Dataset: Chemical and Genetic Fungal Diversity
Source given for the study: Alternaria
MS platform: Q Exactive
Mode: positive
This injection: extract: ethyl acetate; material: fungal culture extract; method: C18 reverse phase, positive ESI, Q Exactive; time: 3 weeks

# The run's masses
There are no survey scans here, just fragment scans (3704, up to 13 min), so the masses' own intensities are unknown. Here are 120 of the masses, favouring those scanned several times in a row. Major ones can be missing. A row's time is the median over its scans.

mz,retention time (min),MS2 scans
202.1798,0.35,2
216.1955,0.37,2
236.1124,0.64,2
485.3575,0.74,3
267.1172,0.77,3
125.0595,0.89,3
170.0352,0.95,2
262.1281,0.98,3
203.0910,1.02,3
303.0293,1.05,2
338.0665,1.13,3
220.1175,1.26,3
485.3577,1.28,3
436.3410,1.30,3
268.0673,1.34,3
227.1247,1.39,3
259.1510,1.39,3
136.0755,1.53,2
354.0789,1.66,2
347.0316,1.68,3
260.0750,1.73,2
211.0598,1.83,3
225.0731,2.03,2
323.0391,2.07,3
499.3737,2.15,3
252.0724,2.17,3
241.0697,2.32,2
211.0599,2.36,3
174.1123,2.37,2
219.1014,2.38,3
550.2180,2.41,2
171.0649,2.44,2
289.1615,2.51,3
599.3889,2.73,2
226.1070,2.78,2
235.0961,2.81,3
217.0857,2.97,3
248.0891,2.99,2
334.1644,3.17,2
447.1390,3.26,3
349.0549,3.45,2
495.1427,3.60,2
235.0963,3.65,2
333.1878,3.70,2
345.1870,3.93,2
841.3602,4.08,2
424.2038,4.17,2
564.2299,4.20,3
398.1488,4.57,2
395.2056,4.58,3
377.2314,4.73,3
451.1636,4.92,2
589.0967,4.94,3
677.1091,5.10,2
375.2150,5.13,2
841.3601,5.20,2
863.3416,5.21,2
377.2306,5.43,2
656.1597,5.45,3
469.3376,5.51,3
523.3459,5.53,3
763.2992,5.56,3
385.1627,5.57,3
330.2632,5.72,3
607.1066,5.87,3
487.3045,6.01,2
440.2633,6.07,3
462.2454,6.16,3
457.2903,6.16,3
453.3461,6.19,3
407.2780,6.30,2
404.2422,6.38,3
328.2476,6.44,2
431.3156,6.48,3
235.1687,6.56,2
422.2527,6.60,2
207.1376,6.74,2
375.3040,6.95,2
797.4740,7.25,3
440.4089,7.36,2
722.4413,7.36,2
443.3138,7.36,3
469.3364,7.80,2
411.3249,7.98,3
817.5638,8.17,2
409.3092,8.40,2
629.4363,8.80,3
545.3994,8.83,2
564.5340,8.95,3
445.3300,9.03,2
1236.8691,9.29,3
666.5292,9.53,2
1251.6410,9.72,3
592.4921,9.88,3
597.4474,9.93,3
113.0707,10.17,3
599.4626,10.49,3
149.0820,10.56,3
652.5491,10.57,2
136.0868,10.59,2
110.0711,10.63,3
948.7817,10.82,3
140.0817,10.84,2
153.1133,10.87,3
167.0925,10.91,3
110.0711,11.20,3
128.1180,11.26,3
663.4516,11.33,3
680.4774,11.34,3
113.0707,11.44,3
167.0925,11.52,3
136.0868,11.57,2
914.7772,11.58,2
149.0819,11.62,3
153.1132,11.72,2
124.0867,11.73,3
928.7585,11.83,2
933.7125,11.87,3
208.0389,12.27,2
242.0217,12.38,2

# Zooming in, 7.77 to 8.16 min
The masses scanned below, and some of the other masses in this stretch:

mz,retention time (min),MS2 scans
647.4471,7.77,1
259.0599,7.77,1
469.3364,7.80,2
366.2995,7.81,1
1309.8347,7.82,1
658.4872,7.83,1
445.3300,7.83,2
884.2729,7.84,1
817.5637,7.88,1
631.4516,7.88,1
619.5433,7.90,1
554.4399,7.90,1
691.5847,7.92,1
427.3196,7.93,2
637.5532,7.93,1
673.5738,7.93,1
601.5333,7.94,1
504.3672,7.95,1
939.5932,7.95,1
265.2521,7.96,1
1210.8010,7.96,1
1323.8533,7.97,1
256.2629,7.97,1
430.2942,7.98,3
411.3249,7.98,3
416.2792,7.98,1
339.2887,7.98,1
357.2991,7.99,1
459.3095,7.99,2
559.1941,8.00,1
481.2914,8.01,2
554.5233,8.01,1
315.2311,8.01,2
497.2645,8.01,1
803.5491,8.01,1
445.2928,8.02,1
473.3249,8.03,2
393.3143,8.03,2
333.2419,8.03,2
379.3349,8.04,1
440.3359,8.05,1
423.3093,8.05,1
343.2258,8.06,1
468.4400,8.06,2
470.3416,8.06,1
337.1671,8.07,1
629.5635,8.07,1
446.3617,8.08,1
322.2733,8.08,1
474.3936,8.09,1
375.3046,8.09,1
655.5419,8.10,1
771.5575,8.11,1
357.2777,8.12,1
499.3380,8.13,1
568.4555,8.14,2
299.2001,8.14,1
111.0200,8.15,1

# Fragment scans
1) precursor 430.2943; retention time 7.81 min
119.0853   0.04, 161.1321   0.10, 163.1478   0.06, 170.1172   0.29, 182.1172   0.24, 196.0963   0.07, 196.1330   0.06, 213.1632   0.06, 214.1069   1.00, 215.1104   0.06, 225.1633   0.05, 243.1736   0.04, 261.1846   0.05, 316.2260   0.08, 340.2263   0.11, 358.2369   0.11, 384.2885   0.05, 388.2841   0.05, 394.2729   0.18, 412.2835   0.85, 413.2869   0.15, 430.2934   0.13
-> Level 2: C26H39NO4 | [M+H]+ | C(C)(CC)c1c(O)c(C(=O)C2C3C(C)CC(C)CC3C=CC2C2(C)OC2C)c(O)n1C Isomers are not excluded.
Annotated peaks:
- 119.0853 C9H11+
- 161.1321 C12H17+
- 163.1478 C12H19+
- 170.1172 C9H16NO2+
- 182.1172 C10H16NO2+
- 196.0963 C10H14NO3+
- 196.1330 C11H18NO2+
- 213.1632 C16H21+
- 214.1069 C10H16NO4+
- 225.1633 C17H21+
- 243.1736 C17H23O+ (loss of C9H17NO3)
- 261.1846 C17H25O2+ (loss of C9H15NO2)
- 316.2260 C20H30NO2+ (loss of C6H10O2)
- 340.2263 C22H30NO2+ (loss of C4H10O2)
- 358.2369 C22H32NO3+ (loss of C4H8O)
- 384.2885 C25H38NO2+ (loss of CH2O2)
- 388.2841 C24H38NO3+ (loss of C2H2O)
- 394.2729 C26H36NO2+ (loss of 2 H2O)
- 412.2835 C26H38NO3+ (loss of H2O)
- 430.2934 C26H40NO4+ (precursor)

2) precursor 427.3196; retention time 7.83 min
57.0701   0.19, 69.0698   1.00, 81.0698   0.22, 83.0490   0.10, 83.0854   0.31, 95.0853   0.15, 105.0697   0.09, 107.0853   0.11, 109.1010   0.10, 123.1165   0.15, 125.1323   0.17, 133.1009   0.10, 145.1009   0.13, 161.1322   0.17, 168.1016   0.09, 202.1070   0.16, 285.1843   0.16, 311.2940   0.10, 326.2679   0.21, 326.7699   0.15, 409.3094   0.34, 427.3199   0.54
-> Ion formula C28H43O3+; adduct and structure open. Confidence 1.00. Class: Steroids and steroid derivatives.
Annotated peaks:
- 57.0701 C4H9+
- 69.0698 C5H9+
- 81.0698 C6H9+
- 83.0490 C5H7O+
- 83.0854 C6H11+
- 95.0853 C7H11+
- 105.0697 C8H9+
- 107.0853 C8H11+
- 109.1010 C8H13+
- 123.1165 C9H15+
- 125.1323 C9H17+
- 133.1009 C10H13+
- 145.1009 C11H13+
- 161.1322 C12H17+
- 285.1843 C19H25O2+ (loss of C9H18O)
- 311.2940 C20H39O2+ (loss of C8H4O)
- 409.3094 C28H41O2+ (loss of H2O)
- 427.3199 C28H43O3+ (precursor)

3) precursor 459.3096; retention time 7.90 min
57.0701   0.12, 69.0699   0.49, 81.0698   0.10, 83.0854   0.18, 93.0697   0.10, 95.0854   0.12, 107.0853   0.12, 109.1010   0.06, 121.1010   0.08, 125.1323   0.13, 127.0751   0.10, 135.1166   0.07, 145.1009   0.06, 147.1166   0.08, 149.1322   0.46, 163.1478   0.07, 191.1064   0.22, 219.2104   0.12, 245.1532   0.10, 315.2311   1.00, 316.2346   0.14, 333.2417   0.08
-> Ion formula C28H43O5+; adduct and structure open. Confidence 0.98. Class: Prenol lipids.
Annotated peaks:
- 57.0701 C4H9+
- 69.0699 C5H9+
- 81.0698 C6H9+
- 83.0854 C6H11+
- 93.0697 C7H9+
- 95.0854 C7H11+
- 107.0853 C8H11+
- 109.1010 C8H13+
- 121.1010 C9H13+
- 125.1323 C9H17+
- 127.0751 C7H11O2+
- 135.1166 C10H15+
- 145.1009 C11H13+
- 147.1166 C11H15+
- 149.1322 C11H17+
- 163.1478 C12H19+
- 191.1064 C12H15O2+
- 219.2104 C16H27+
- 245.1532 C16H21O2+
- 315.2311 C21H31O2+ (loss of C7H12O3)
- 333.2417 C21H33O3+ (loss of C7H10O2)

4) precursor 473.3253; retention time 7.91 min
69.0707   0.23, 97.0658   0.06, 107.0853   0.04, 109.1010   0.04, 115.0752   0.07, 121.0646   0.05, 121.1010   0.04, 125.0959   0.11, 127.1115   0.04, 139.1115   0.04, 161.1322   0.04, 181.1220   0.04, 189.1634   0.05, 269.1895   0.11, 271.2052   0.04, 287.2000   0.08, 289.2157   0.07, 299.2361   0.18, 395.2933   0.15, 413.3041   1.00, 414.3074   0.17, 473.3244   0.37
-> C29H45O5+; most likely C29H44O5 as [M+H]+. No structure assigned. Confidence 0.91.
Possible structures for C29H44O5 [M+H]+ (probability):
- Hecogenin acetate, CC(=O)OC1CCC2(C)C(CCC3C2CC(=O)C2(C)C3CC3OC4(CCC(C)CO4)C(C)C32)C1: 0.08
- CC(=O)OC1C2OC3(CCC(C)CO3)C(C)C2C2(C)CC(=O)C3C(CCC4CCCCC43C)C12: 0.05
- other: 0.87
Annotated peaks:
- 69.0707 C5H9+
- 107.0853 C8H11+
- 109.1010 C8H13+
- 115.0752 C6H11O2+
- 121.0646 C8H9O+
- 121.1010 C9H13+
- 125.0959 C8H13O+
- 127.1115 C8H15O+
- 139.1115 C9H15O+
- 189.1634 C14H21+
- 269.1895 C19H25O+
- 271.2052 C19H27O+
- 287.2000 C19H27O2+ (loss of C10H18O3)
- 289.2157 C19H29O2+ (loss of C10H16O3)
- 299.2361 C21H31O+ (loss of C8H14O4)
- 395.2933 C27H39O2+ (loss of C2H6O3)
- 413.3041 C27H41O3+ (loss of C2H4O2)
- 473.3244 C29H45O5+ (precursor)

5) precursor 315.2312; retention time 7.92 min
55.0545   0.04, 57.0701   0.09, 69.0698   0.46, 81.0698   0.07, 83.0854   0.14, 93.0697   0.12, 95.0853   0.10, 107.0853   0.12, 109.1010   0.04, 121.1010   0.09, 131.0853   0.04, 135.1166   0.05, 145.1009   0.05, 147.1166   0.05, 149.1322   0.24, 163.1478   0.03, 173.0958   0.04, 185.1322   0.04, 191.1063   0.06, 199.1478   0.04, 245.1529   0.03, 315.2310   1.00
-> Ion formula C21H31O2+; adduct and structure open. Confidence 1.00.
Annotated peaks:
- 55.0545 C4H7+
- 57.0701 C4H9+
- 69.0698 C5H9+
- 81.0698 C6H9+
- 83.0854 C6H11+
- 93.0697 C7H9+
- 95.0853 C7H11+
- 107.0853 C8H11+
- 109.1010 C8H13+
- 121.1010 C9H13+ (loss of C12H18O2)
- 131.0853 C10H11+ (loss of C11H20O2)
- 135.1166 C10H15+ (loss of C11H16O2)
- 145.1009 C11H13+ (loss of C10H18O2)
- 147.1166 C11H15+ (loss of C10H16O2)
- 149.1322 C11H17+ (loss of C10H14O2)
- 163.1478 C12H19+ (loss of C9H12O2)
- 173.0958 C12H13O+ (loss of C9H18O)
- 185.1322 C14H17+ (loss of C7H14O2)
- 191.1063 C12H15O2+ (loss of C9H16)
- 199.1478 C15H19+ (loss of C6H12O2)
- 245.1529 C16H21O2+ (loss of C5H10)
- 315.2310 C21H31O2+ (precursor)

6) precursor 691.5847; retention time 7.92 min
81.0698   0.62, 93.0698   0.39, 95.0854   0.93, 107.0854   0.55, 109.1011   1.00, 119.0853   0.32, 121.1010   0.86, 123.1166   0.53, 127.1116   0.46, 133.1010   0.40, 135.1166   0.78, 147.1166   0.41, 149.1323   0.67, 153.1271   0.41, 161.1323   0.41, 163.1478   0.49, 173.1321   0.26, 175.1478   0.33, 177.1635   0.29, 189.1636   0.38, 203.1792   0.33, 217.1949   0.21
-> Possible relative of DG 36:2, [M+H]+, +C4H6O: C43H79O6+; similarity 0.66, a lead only. Tentative formulas, best first: C43H79O6+, score 0.81. The first would be C43H78O6 as [M+H]+. Under C43H79O6+: fragments: 217.1949 C16H25+, 203.1792 C15H23+, 189.1636 C14H21+, 177.1635 C13H21+, 175.1478 C13H19+, 173.1321 C13H17+, 163.1478 C12H19+, 161.1323 C12H17+, 153.1271 C10H17O+, 149.1323 C11H17+, 147.1166 C11H15+, 135.1166 C10H15+, 133.1010 C10H13+, 127.1116 C8H15O+, 123.1166 C9H15+, 121.1010 C9H13+, 119.0853 C9H11+, 109.1011 C8H13+, 107.0854 C8H11+, 95.0854 C7H11+, 93.0698 C7H9+, 81.0698 C6H9+.

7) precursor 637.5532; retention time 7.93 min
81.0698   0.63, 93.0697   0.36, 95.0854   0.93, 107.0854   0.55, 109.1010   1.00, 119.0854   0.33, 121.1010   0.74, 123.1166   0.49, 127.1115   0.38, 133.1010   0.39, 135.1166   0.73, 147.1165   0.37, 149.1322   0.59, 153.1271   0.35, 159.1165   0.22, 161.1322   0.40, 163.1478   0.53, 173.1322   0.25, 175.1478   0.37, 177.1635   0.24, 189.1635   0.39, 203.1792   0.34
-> Best formula C43H72O3 as [M+H]+; not identified further.
Annotated peaks:
- 81.0698 C6H9+
- 93.0697 C7H9+
- 95.0854 C7H11+
- 107.0854 C8H11+
- 109.1010 C8H13+
- 119.0854 C9H11+
- 121.1010 C9H13+
- 123.1166 C9H15+
- 127.1115 C8H15O+
- 133.1010 C10H13+
- 135.1166 C10H15+
- 147.1165 C11H15+
- 149.1322 C11H17+
- 153.1271 C10H17O+
- 159.1165 C12H15+
- 161.1322 C12H17+
- 163.1478 C12H19+
- 173.1322 C13H17+
- 175.1478 C13H19+
- 177.1635 C13H21+
- 189.1635 C14H21+
- 203.1792 C15H23+

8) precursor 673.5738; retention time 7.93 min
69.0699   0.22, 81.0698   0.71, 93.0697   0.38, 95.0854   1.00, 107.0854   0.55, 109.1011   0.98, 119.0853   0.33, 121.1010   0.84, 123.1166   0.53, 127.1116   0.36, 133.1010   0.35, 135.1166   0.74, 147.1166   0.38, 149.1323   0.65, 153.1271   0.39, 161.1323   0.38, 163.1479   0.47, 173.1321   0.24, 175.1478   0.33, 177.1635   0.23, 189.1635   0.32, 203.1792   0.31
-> Tentative formulas, best first: C43H77O5+, score 0.64. The first would be C43H76O5 as [M+H]+. Under C43H77O5+: fragments: 203.1792 C15H23+, 189.1635 C14H21+, 177.1635 C13H21+, 175.1478 C13H19+, 173.1321 C13H17+, 163.1479 C12H19+, 161.1323 C12H17+, 153.1271 C10H17O+, 149.1323 C11H17+, 147.1166 C11H15+, 135.1166 C10H15+, 133.1010 C10H13+, 127.1116 C8H15O+, 123.1166 C9H15+, 121.1010 C9H13+, 119.0853 C9H11+, 109.1011 C8H13+, 107.0854 C8H11+, 95.0854 C7H11+, 93.0697 C7H9+, 81.0698 C6H9+, 69.0699 C5H9+.

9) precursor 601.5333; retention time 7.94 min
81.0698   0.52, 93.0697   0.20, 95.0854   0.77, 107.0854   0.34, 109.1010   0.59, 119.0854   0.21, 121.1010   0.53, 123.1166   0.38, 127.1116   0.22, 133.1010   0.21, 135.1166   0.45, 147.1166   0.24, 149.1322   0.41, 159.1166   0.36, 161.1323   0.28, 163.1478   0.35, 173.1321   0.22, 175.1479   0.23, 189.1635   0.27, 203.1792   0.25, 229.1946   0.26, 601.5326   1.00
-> Comes out with scan 7, and together they fit one molecule, C43H72O3, as [M+H]+ there and [M+H-2H2O]+ here. The ion is then C43H69O+.
Annotated peaks:
- 81.0698 C6H9+
- 93.0697 C7H9+
- 95.0854 C7H11+
- 107.0854 C8H11+
- 109.1010 C8H13+
- 119.0854 C9H11+
- 121.1010 C9H13+
- 123.1166 C9H15+
- 127.1116 C8H15O+
- 133.1010 C10H13+
- 135.1166 C10H15+
- 147.1166 C11H15+
- 149.1322 C11H17+
- 159.1166 C12H15+
- 161.1323 C12H17+
- 163.1478 C12H19+
- 173.1321 C13H17+
- 175.1479 C13H19+
- 189.1635 C14H21+
- 203.1792 C15H23+
- 229.1946 C17H25+
- 601.5326 C43H69O+ (precursor)

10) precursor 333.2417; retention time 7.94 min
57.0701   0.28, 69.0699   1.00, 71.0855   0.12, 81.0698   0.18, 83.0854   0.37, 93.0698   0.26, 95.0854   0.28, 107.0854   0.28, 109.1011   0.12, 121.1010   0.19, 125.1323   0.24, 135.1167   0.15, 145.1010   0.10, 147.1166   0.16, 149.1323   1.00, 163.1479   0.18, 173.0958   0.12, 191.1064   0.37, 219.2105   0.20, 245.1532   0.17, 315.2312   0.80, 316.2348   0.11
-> C21H33O3+; most likely C21H32O3 as [M+H]+. No structure assigned. Confidence 0.82. Class: Prenol lipids.
Possible structures for C21H32O3 [M+H]+ (probability):
- Demethylincisterol A3, CC(C)C(C)C=CC(C)C1CCC2C3=CC(=O)OC3(O)CCC21C: 0.33
- Camphosterol A, CC(C=CC(C)C1CCC2C3=CC(=O)OC3CCC21C)C(C)CO: 0.12
- Fusariumin C, CCC(C)C(C)C=CC(C)C1CCC2=C(C(=O)O)C(=O)CCC21C: 0.05
- Fusosteride A, CC(C)C(C)C=CC(C)C1CCC2=C(CC(=O)O)C(=O)CCC21C: 0.05
- other: 0.45
Annotated peaks:
- 57.0701 C4H9+
- 69.0699 C5H9+
- 71.0855 C5H11+
- 81.0698 C6H9+
- 83.0854 C6H11+
- 93.0698 C7H9+
- 95.0854 C7H11+
- 107.0854 C8H11+
- 109.1011 C8H13+
- 121.1010 C9H13+
- 125.1323 C9H17+
- 135.1167 C10H15+ (loss of C11H18O3)
- 145.1010 C11H13+ (loss of C10H20O3)
- 147.1166 C11H15+ (loss of C10H18O3)
- 149.1323 C11H17+ (loss of C10H16O3)
- 163.1479 C12H19+ (loss of C9H14O3)
- 173.0958 C12H13O+ (loss of C9H20O2)
- 191.1064 C12H15O2+ (loss of C9H18O)
- 219.2105 C16H27+ (loss of C5H6O3)
- 245.1532 C16H21O2+ (loss of C5H12O)
- 315.2312 C21H31O2+ (loss of H2O)

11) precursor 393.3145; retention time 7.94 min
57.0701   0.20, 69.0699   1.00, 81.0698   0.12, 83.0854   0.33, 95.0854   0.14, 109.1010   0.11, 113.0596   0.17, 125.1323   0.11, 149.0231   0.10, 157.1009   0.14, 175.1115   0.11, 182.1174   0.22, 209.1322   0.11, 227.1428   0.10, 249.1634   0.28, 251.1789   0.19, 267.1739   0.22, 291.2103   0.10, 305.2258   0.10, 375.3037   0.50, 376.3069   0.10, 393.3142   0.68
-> Ion formula C28H41O+; adduct and structure open. Confidence 0.96.
Annotated peaks:
- 57.0701 C4H9+
- 69.0699 C5H9+
- 81.0698 C6H9+
- 83.0854 C6H11+
- 95.0854 C7H11+
- 109.1010 C8H13+
- 125.1323 C9H17+
- 157.1009 C12H13+
- 175.1115 C12H15O+
- 209.1322 C16H17+ (loss of C12H24O)
- 227.1428 C16H19O+ (loss of C12H22)
- 249.1634 C19H21+ (loss of C9H20O)
- 251.1789 C19H23+ (loss of C9H18O)
- 267.1739 C19H23O+ (loss of C9H18)
- 291.2103 C22H27+ (loss of C6H14O)
- 305.2258 C23H29+ (loss of C5H12O)
- 375.3037 C28H39+ (loss of H2O)
- 393.3142 C28H41O+ (precursor)

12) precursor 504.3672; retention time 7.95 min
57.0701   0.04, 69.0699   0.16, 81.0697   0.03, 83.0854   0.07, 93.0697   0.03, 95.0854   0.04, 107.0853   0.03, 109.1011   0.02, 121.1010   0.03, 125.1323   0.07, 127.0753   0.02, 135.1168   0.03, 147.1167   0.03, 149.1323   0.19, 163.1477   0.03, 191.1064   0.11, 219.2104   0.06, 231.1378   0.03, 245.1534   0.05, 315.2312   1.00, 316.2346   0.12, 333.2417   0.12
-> Ion formula C30H50NO5+; adduct and structure open. Confidence 0.96.
Annotated peaks:
- 57.0701 C4H9+
- 69.0699 C5H9+
- 83.0854 C6H11+
- 95.0854 C7H11+
- 125.1323 C9H17+
- 149.1323 C11H17+
- 191.1064 C12H15O2+
- 219.2104 C16H27+
- 245.1534 C16H21O2+
- 315.2312 C21H31O2+ (loss of C9H19NO3)
- 333.2417 C21H33O3+ (loss of C9H17NO2)

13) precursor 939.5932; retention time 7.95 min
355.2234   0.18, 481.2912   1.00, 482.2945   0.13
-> C56H84NaO10+; most likely C28H42O5 as [2M+Na]+. No structure assigned. Confidence 0.78. Class: Prenol lipids. This ion alone may not settle the call.
Annotated peaks:
- 355.2234 C21H32NaO3+
- 481.2912 C28H42NaO5+

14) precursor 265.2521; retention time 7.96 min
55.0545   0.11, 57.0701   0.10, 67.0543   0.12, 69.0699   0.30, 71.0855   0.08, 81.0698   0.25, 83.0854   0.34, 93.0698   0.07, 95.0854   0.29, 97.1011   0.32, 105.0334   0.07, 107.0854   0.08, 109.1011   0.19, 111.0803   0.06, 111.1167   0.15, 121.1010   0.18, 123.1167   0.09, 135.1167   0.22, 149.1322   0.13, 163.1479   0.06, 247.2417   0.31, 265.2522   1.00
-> Ion formula C18H33O+; adduct and structure open. Confidence 0.99. Class: Fatty Acyls.
Annotated peaks:
- 55.0545 C4H7+
- 57.0701 C4H9+
- 67.0543 C5H7+ (loss of C13H26O)
- 69.0699 C5H9+ (loss of C13H24O)
- 71.0855 C5H11+ (loss of C13H22O)
- 81.0698 C6H9+ (loss of C12H24O)
- 83.0854 C6H11+ (loss of C12H22O)
- 93.0698 C7H9+ (loss of C11H24O)
- 95.0854 C7H11+ (loss of C11H22O)
- 97.1011 C7H13+ (loss of C11H20O)
- 107.0854 C8H11+ (loss of C10H22O)
- 109.1011 C8H13+ (loss of C10H20O)
- 111.0803 C7H11O+ (loss of C11H22)
- 111.1167 C8H15+ (loss of C10H18O)
- 121.1010 C9H13+ (loss of C9H20O)
- 123.1167 C9H15+ (loss of C9H18O)
- 135.1167 C10H15+ (loss of C8H18O)
- 149.1322 C11H17+ (loss of C7H16O)
- 163.1479 C12H19+ (loss of C6H14O)
- 247.2417 C18H31+ (loss of H2O)
- 265.2522 C18H33O+ (precursor)

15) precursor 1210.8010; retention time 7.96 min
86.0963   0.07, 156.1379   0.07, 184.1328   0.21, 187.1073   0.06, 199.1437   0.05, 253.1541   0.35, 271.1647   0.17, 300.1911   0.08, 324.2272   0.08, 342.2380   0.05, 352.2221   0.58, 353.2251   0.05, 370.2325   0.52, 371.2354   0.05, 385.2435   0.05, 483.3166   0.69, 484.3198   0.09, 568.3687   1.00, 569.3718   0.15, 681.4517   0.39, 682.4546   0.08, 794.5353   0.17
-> Fragments with one fitting formula: 156.1379 C9H18NO+, 86.0963 C5H12N+.

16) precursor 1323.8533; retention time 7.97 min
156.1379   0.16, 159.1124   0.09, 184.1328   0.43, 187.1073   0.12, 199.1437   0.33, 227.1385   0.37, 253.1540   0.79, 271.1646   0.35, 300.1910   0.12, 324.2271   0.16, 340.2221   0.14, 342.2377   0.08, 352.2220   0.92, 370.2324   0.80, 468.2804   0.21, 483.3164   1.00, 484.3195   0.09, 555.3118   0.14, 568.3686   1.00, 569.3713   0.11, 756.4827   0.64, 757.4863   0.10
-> Fragments with one fitting formula: 159.1124 C7H15N2O2+, 156.1379 C9H18NO+.

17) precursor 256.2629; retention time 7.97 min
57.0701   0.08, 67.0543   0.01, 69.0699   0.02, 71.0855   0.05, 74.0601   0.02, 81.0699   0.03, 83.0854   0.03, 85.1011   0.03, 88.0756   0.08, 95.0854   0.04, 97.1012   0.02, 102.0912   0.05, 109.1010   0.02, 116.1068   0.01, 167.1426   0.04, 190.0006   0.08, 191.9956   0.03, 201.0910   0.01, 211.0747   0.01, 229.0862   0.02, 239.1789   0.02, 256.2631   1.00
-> [M+H]+ of C16H33NO; a weak lead is Palmitamide, CCCCCCCCCCCCCCCC(N)=O or something close to it. Confidence 0.57. Class: Fatty Acyls.
Annotated peaks:
- 57.0701 C4H9+ (loss of C12H25NO)
- 67.0543 C5H7+
- 69.0699 C5H9+ (loss of C11H25NO)
- 71.0855 C5H11+ (loss of C11H23NO)
- 74.0601 C3H8NO+ (loss of C13H26)
- 81.0699 C6H9+
- 83.0854 C6H11+ (loss of C10H23NO)
- 85.1011 C6H13+ (loss of C10H21NO)
- 88.0756 C4H10NO+ (loss of C12H24)
- 95.0854 C7H11+
- 97.1012 C7H13+ (loss of C9H21NO)
- 102.0912 C5H12NO+ (loss of C11H22)
- 109.1010 C8H13+
- 116.1068 C6H14NO+ (loss of C10H20)
- 256.2631 C16H34NO+ (precursor)

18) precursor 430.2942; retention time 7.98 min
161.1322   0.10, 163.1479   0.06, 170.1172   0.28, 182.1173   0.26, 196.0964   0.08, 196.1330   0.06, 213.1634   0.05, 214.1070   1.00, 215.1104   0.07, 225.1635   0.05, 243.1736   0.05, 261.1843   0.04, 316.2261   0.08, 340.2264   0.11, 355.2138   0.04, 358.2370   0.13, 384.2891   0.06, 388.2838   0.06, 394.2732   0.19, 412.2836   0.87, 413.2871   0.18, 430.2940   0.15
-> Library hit: CCC(C)c1c(O)c(C(=O)C2C3C(C)CC(C)CC3C=CC2C2(C)OC2C)c(O)n1C; C26H39NO4; [M+H]+.
Annotated peaks:
- 161.1322 C12H17+
- 163.1479 C12H19+
- 170.1172 C9H16NO2+
- 182.1173 C10H16NO2+
- 196.0964 C10H14NO3+
- 196.1330 C11H18NO2+
- 213.1634 C16H21+
- 214.1070 C10H16NO4+
- 225.1635 C17H21+
- 243.1736 C17H23O+ (loss of C9H17NO3)
- 261.1843 C17H25O2+ (loss of C9H15NO2)
- 316.2261 C20H30NO2+ (loss of C6H10O2)
- 340.2264 C22H30NO2+ (loss of C4H10O2)
- 358.2370 C22H32NO3+ (loss of C4H8O)
- 384.2891 C25H38NO2+ (loss of CH2O2)
- 388.2838 C24H38NO3+ (loss of C2H2O)
- 394.2732 C26H36NO2+ (loss of 2 H2O)
- 412.2836 C26H38NO3+ (loss of H2O)
- 430.2940 C26H40NO4+ (precursor)

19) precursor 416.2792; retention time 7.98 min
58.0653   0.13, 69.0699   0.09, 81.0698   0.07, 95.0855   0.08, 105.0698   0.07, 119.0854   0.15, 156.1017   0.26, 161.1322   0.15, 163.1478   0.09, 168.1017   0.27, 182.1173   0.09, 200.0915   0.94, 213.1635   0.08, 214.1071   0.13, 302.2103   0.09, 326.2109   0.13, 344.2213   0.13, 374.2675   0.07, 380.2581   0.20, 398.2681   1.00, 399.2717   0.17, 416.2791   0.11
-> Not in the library, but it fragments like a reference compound (CCC(C)c1c(O)c(C(=O)C2C3C(C)CC(C)CC3C=CC2C2(C)OC2C)c(O)n1C) offset by -14.0157 = -CH2. That gives C25H37NO4 ([M+H]+). Suggests one CH2 fewer (demethylated form or lower homolog). The link is tentative.
Annotated peaks:
- 69.0699 C5H9+
- 81.0698 C6H9+
- 95.0855 C7H11+
- 105.0698 C8H9+
- 119.0854 C9H11+
- 156.1017 C8H14NO2+
- 161.1322 C12H17+
- 163.1478 C12H19+
- 168.1017 C9H14NO2+
- 182.1173 C10H16NO2+
- 200.0915 C9H14NO4+
- 213.1635 C16H21+
- 214.1071 C10H16NO4+
- 302.2103 C19H28NO2+ (loss of C6H10O2)
- 326.2109 C21H28NO2+ (loss of C4H10O2)
- 344.2213 C21H30NO3+ (loss of C4H8O)
- 374.2675 C23H36NO3+ (loss of C2H2O)
- 380.2581 C25H34NO2+ (loss of 2 H2O)
- 398.2681 C25H36NO3+ (loss of H2O)
- 416.2791 C25H38NO4+ (precursor)

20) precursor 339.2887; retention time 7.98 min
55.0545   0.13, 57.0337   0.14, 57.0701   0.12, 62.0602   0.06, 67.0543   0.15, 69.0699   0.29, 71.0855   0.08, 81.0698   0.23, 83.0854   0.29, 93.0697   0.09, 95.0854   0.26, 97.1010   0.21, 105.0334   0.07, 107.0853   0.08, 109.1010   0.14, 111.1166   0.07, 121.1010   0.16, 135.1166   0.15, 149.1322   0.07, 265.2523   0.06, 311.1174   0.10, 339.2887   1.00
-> C21H39O3+; most likely C21H40O4 as [M+H-H2O]+. No structure assigned. Confidence 0.97. Class: Glycerolipids.
Annotated peaks:
- 55.0545 C4H7+
- 57.0337 C3H5O+
- 57.0701 C4H9+
- 67.0543 C5H7+
- 69.0699 C5H9+
- 71.0855 C5H11+
- 81.0698 C6H9+
- 83.0854 C6H11+
- 93.0697 C7H9+
- 95.0854 C7H11+
- 97.1010 C7H13+
- 105.0334 C7H5O+
- 107.0853 C8H11+
- 109.1010 C8H13+
- 111.1166 C8H15+
- 121.1010 C9H13+
- 135.1166 C10H15+
- 149.1322 C11H17+ (loss of C10H22O3)
- 265.2523 C18H33O+ (loss of C3H6O2)
- 339.2887 C21H39O3+ (precursor)

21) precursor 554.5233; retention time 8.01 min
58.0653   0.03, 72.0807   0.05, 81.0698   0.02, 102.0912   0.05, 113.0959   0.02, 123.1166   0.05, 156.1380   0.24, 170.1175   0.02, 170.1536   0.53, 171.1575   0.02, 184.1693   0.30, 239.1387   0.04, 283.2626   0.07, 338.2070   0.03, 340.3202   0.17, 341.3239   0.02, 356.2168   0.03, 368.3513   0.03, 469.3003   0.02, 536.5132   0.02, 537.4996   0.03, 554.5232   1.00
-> Level 4: C33H67N3O3 | [M+H]+.
Annotated peaks:
- 58.0653 C3H8N+
- 72.0807 C4H10N+
- 81.0698 C6H9+
- 102.0912 C5H12NO+
- 123.1166 C9H15+
- 156.1380 C9H18NO+
- 170.1175 C9H16NO2+
- 170.1536 C10H20NO+
- 184.1693 C11H22NO+
- 283.2626 C18H35O2+
- 340.3202 C21H42NO2+
- 368.3513 C23H46NO2+ (loss of C10H22N2O)
- 537.4996 C33H65N2O3+ (loss of NH3)
- 554.5232 C33H68N3O3+ (precursor)

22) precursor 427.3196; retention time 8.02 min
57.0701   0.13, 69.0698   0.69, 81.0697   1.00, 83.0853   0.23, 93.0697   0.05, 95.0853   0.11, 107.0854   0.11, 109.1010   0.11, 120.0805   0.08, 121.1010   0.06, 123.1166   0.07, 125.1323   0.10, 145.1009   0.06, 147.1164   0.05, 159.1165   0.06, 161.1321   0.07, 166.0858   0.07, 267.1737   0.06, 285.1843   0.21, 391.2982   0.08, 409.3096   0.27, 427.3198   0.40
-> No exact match. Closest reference: Ergosterol peroxide, CC(C)C(C)C=CC(C)C1CCC2C1(C)CCC1C23C=CC2(CC(O)CCC12C)OO3 ([M+H]+ 429.3363), shifted by -2.0157 (-H2). Likely C28H42O3, observed as [M+H]+. Treat the relationship as a lead only.
Annotated peaks:
- 57.0701 C4H9+
- 69.0698 C5H9+
- 81.0697 C6H9+
- 83.0853 C6H11+
- 93.0697 C7H9+
- 95.0853 C7H11+
- 107.0854 C8H11+
- 109.1010 C8H13+
- 121.1010 C9H13+
- 123.1166 C9H15+
- 145.1009 C11H13+
- 147.1164 C11H15+
- 159.1165 C12H15+
- 161.1321 C12H17+
- 267.1737 C19H23O+ (loss of C9H20O2)
- 391.2982 C28H39O+ (loss of 2 H2O)
- 409.3096 C28H41O2+ (loss of H2O)
- 427.3198 C28H43O3+ (precursor)

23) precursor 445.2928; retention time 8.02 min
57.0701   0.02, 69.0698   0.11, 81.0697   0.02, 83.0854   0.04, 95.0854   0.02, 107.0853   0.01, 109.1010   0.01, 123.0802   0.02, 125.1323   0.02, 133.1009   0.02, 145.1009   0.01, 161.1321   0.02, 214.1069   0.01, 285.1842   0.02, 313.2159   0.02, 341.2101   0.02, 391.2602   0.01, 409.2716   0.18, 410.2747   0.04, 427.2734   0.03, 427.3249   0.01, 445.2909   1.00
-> Mass differences fit 2 H2O to 409.2716. Fragments with one fitting formula: 161.1321 C12H17+, 145.1009 C11H13+, 133.1009 C10H13+, 125.1323 C9H17+, 123.0802 C8H11O+, 109.1010 C8H13+, 107.0853 C8H11+, 95.0854 C7H11+, 83.0854 C6H11+, 81.0697 C6H9+, 69.0698 C5H9+, 57.0701 C4H9+.

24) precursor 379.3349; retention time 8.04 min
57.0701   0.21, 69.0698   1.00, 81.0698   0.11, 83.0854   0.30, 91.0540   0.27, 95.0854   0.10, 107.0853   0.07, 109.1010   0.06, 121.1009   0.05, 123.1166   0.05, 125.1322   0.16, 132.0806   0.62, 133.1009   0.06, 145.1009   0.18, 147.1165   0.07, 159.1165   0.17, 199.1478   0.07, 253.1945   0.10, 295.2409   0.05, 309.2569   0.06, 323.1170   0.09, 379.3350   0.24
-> Ion formula C28H43+; adduct and structure open. Confidence 1.00. Class: Steroids and steroid derivatives.
Possible structures (probability):
- Ergosterol, CC(C)C(C)C=CC(C)C1CCC2C3=CC=C4CC(O)CCC4(C)C3CCC21C as [M+H-H2O]+: 0.26
- CC(C)C(C)C=CC(C)C1CCC2C3C(O)C=C4CC(O)CCC4(C)C3CCC12C as [M+H-2H2O]+: 0.08
- CC1=C(C=CC2=CCCC3(C)C2CCC3C(C)C=CC(C)C(C)C)CC(O)CC1 as [M+H-H2O]+: 0.04
- ergosta-7,22-diene-3beta,6beta-diol, CC(C)C(C)C=CC(C)C1CCC2C3=CC(O)C4CC(O)CCC4(C)C3CCC21C as [M+H-2H2O]+: 0.03
- other: 0.59
Annotated peaks:
- 57.0701 C4H9+
- 69.0698 C5H9+
- 81.0698 C6H9+
- 83.0854 C6H11+
- 91.0540 C7H7+
- 95.0854 C7H11+
- 107.0853 C8H11+
- 109.1010 C8H13+
- 121.1009 C9H13+
- 123.1166 C9H15+
- 125.1322 C9H17+
- 133.1009 C10H13+
- 145.1009 C11H13+
- 147.1165 C11H15+
- 159.1165 C12H15+
- 199.1478 C15H19+ (loss of C13H24)
- 253.1945 C19H25+ (loss of C9H18)
- 295.2409 C22H31+ (loss of C6H12)
- 309.2569 C23H33+ (loss of C5H10)
- 379.3350 C28H43+ (precursor)

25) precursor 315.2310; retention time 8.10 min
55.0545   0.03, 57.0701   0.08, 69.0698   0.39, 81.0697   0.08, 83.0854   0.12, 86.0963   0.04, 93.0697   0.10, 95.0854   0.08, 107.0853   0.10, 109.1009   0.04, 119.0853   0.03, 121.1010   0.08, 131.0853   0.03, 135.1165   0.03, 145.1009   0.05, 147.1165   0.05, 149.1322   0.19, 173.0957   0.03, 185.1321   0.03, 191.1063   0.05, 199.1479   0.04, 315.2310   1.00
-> Appears at about the same time as scan 10, and together they fit one molecule, C21H32O3, as [M+H]+ there and [M+H-H2O]+ here. That would make the ion C21H31O2+.
Annotated peaks:
- 55.0545 C4H7+
- 57.0701 C4H9+
- 69.0698 C5H9+
- 81.0697 C6H9+
- 83.0854 C6H11+
- 93.0697 C7H9+
- 95.0854 C7H11+
- 107.0853 C8H11+
- 109.1009 C8H13+
- 119.0853 C9H11+ (loss of C12H20O2)
- 121.1010 C9H13+ (loss of C12H18O2)
- 131.0853 C10H11+ (loss of C11H20O2)
- 135.1165 C10H15+ (loss of C11H16O2)
- 145.1009 C11H13+ (loss of C10H18O2)
- 147.1165 C11H15+ (loss of C10H16O2)
- 149.1322 C11H17+ (loss of C10H14O2)
- 173.0957 C12H13O+ (loss of C9H18O)
- 185.1321 C14H17+ (loss of C7H14O2)
- 191.1063 C12H15O2+ (loss of C9H16)
- 199.1479 C15H19+ (loss of C6H12O2)
- 315.2310 C21H31O2+ (precursor)

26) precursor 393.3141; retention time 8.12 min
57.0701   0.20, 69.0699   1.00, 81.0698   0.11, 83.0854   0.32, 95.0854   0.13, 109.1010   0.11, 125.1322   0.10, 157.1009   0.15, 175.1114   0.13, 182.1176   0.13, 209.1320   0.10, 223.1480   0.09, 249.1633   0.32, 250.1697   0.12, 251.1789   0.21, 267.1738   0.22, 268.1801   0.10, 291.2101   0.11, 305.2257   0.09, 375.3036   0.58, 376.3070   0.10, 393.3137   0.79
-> Ion formula C28H41O+; adduct and structure open. Confidence 0.97.
Annotated peaks:
- 57.0701 C4H9+
- 69.0699 C5H9+
- 81.0698 C6H9+
- 83.0854 C6H11+
- 95.0854 C7H11+
- 109.1010 C8H13+
- 125.1322 C9H17+
- 157.1009 C12H13+
- 175.1114 C12H15O+
- 209.1320 C16H17+ (loss of C12H24O)
- 223.1480 C17H19+ (loss of C11H22O)
- 249.1633 C19H21+ (loss of C9H20O)
- 251.1789 C19H23+ (loss of C9H18O)
- 267.1738 C19H23O+ (loss of C9H18)
- 291.2101 C22H27+ (loss of C6H14O)
- 305.2257 C23H29+ (loss of C5H12O)
- 375.3036 C28H39+ (loss of H2O)
- 393.3137 C28H41O+ (precursor)

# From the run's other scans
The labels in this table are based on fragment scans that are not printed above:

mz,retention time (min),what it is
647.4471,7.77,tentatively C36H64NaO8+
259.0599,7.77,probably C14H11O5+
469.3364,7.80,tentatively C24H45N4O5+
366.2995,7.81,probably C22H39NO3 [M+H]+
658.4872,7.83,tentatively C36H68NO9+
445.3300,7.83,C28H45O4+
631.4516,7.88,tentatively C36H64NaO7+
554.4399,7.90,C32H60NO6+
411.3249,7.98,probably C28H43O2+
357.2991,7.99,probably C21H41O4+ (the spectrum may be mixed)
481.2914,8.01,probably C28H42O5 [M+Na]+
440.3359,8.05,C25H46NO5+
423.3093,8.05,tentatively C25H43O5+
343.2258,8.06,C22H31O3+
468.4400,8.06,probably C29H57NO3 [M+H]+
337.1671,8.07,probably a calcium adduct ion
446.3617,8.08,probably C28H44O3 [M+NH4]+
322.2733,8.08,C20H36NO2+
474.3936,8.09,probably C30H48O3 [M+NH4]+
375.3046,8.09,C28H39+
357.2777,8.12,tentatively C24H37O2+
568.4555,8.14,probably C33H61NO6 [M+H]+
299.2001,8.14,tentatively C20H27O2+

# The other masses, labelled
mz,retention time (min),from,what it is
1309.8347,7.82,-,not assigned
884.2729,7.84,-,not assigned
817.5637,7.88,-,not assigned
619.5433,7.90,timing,probably [M+H-H2O]+ of the molecule that gives 637.5532 (C43H72O3)
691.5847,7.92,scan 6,not assigned
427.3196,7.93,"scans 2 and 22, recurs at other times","probably C28H42O3 [M+H]+ (perhaps background, or a peak's tail)"
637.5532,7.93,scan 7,probably C43H72O3 [M+H]+
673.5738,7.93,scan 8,not assigned
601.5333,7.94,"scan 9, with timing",probably [M+H-2H2O]+ of the molecule that gives 637.5532 (C43H72O3)
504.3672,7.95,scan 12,C30H50NO5+
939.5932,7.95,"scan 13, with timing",probably [2M+Na]+ of the molecule that gives 481.2914 (C28H42O5)
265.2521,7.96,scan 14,C18H33O+
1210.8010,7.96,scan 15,not assigned
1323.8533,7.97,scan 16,not assigned
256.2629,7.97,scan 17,"tentatively Palmitamide or an isomer, C16H33NO [M+H]+, usually a lab contaminant"
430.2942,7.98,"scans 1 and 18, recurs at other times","putatively CCC(C)c1c(O)c(C(=O)C2C3C(C)CC(C)CC3C=CC2C2(C)OC2C)c(O)n1C, C26H39NO4 [M+H]+ (perhaps background, or a peak's tail)"
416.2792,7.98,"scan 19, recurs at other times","probably C25H37NO4 [M+H]+ (perhaps background, or a peak's tail)"
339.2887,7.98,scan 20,probably C21H40O4 [M+H-H2O]+
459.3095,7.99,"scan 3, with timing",probably [M+H]+ of the molecule that gives 481.2914 (C28H42O5)
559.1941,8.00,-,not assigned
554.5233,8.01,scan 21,probably C33H67N3O3 [M+H]+
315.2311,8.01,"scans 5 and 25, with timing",probably [M+H-H2O]+ of the molecule that gives 333.2419 (C21H32O3)
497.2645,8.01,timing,probably [M+K]+ of the molecule that gives 481.2914 (C28H42O5)
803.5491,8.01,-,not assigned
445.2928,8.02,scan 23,not assigned
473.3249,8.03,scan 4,probably C29H44O5 [M+H]+
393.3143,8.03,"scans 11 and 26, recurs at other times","C28H41O+ (perhaps background, or a peak's tail)"
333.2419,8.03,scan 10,probably C21H32O3 [M+H]+
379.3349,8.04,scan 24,C28H43+
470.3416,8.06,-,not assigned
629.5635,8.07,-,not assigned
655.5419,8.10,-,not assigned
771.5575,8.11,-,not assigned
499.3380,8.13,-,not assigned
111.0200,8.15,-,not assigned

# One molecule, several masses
- At 7.93 min, 3 masses probably come from one molecule, C43H72O3: 637.5532 [M+H]+, 619.5433 [M+H-H2O]+ and 601.5333 [M+H-2H2O]+.
- At 8.01 min, 4 masses probably come from one molecule, C28H42O5: 481.2914 [M+Na]+, 459.3095 [M+H]+, 497.2645 [M+K]+ and 939.5932 [2M+Na]+.
- At 8.03 min, 2 masses probably come from one molecule, C21H32O3: 333.2419 [M+H]+ and 315.2311 [M+H-H2O]+.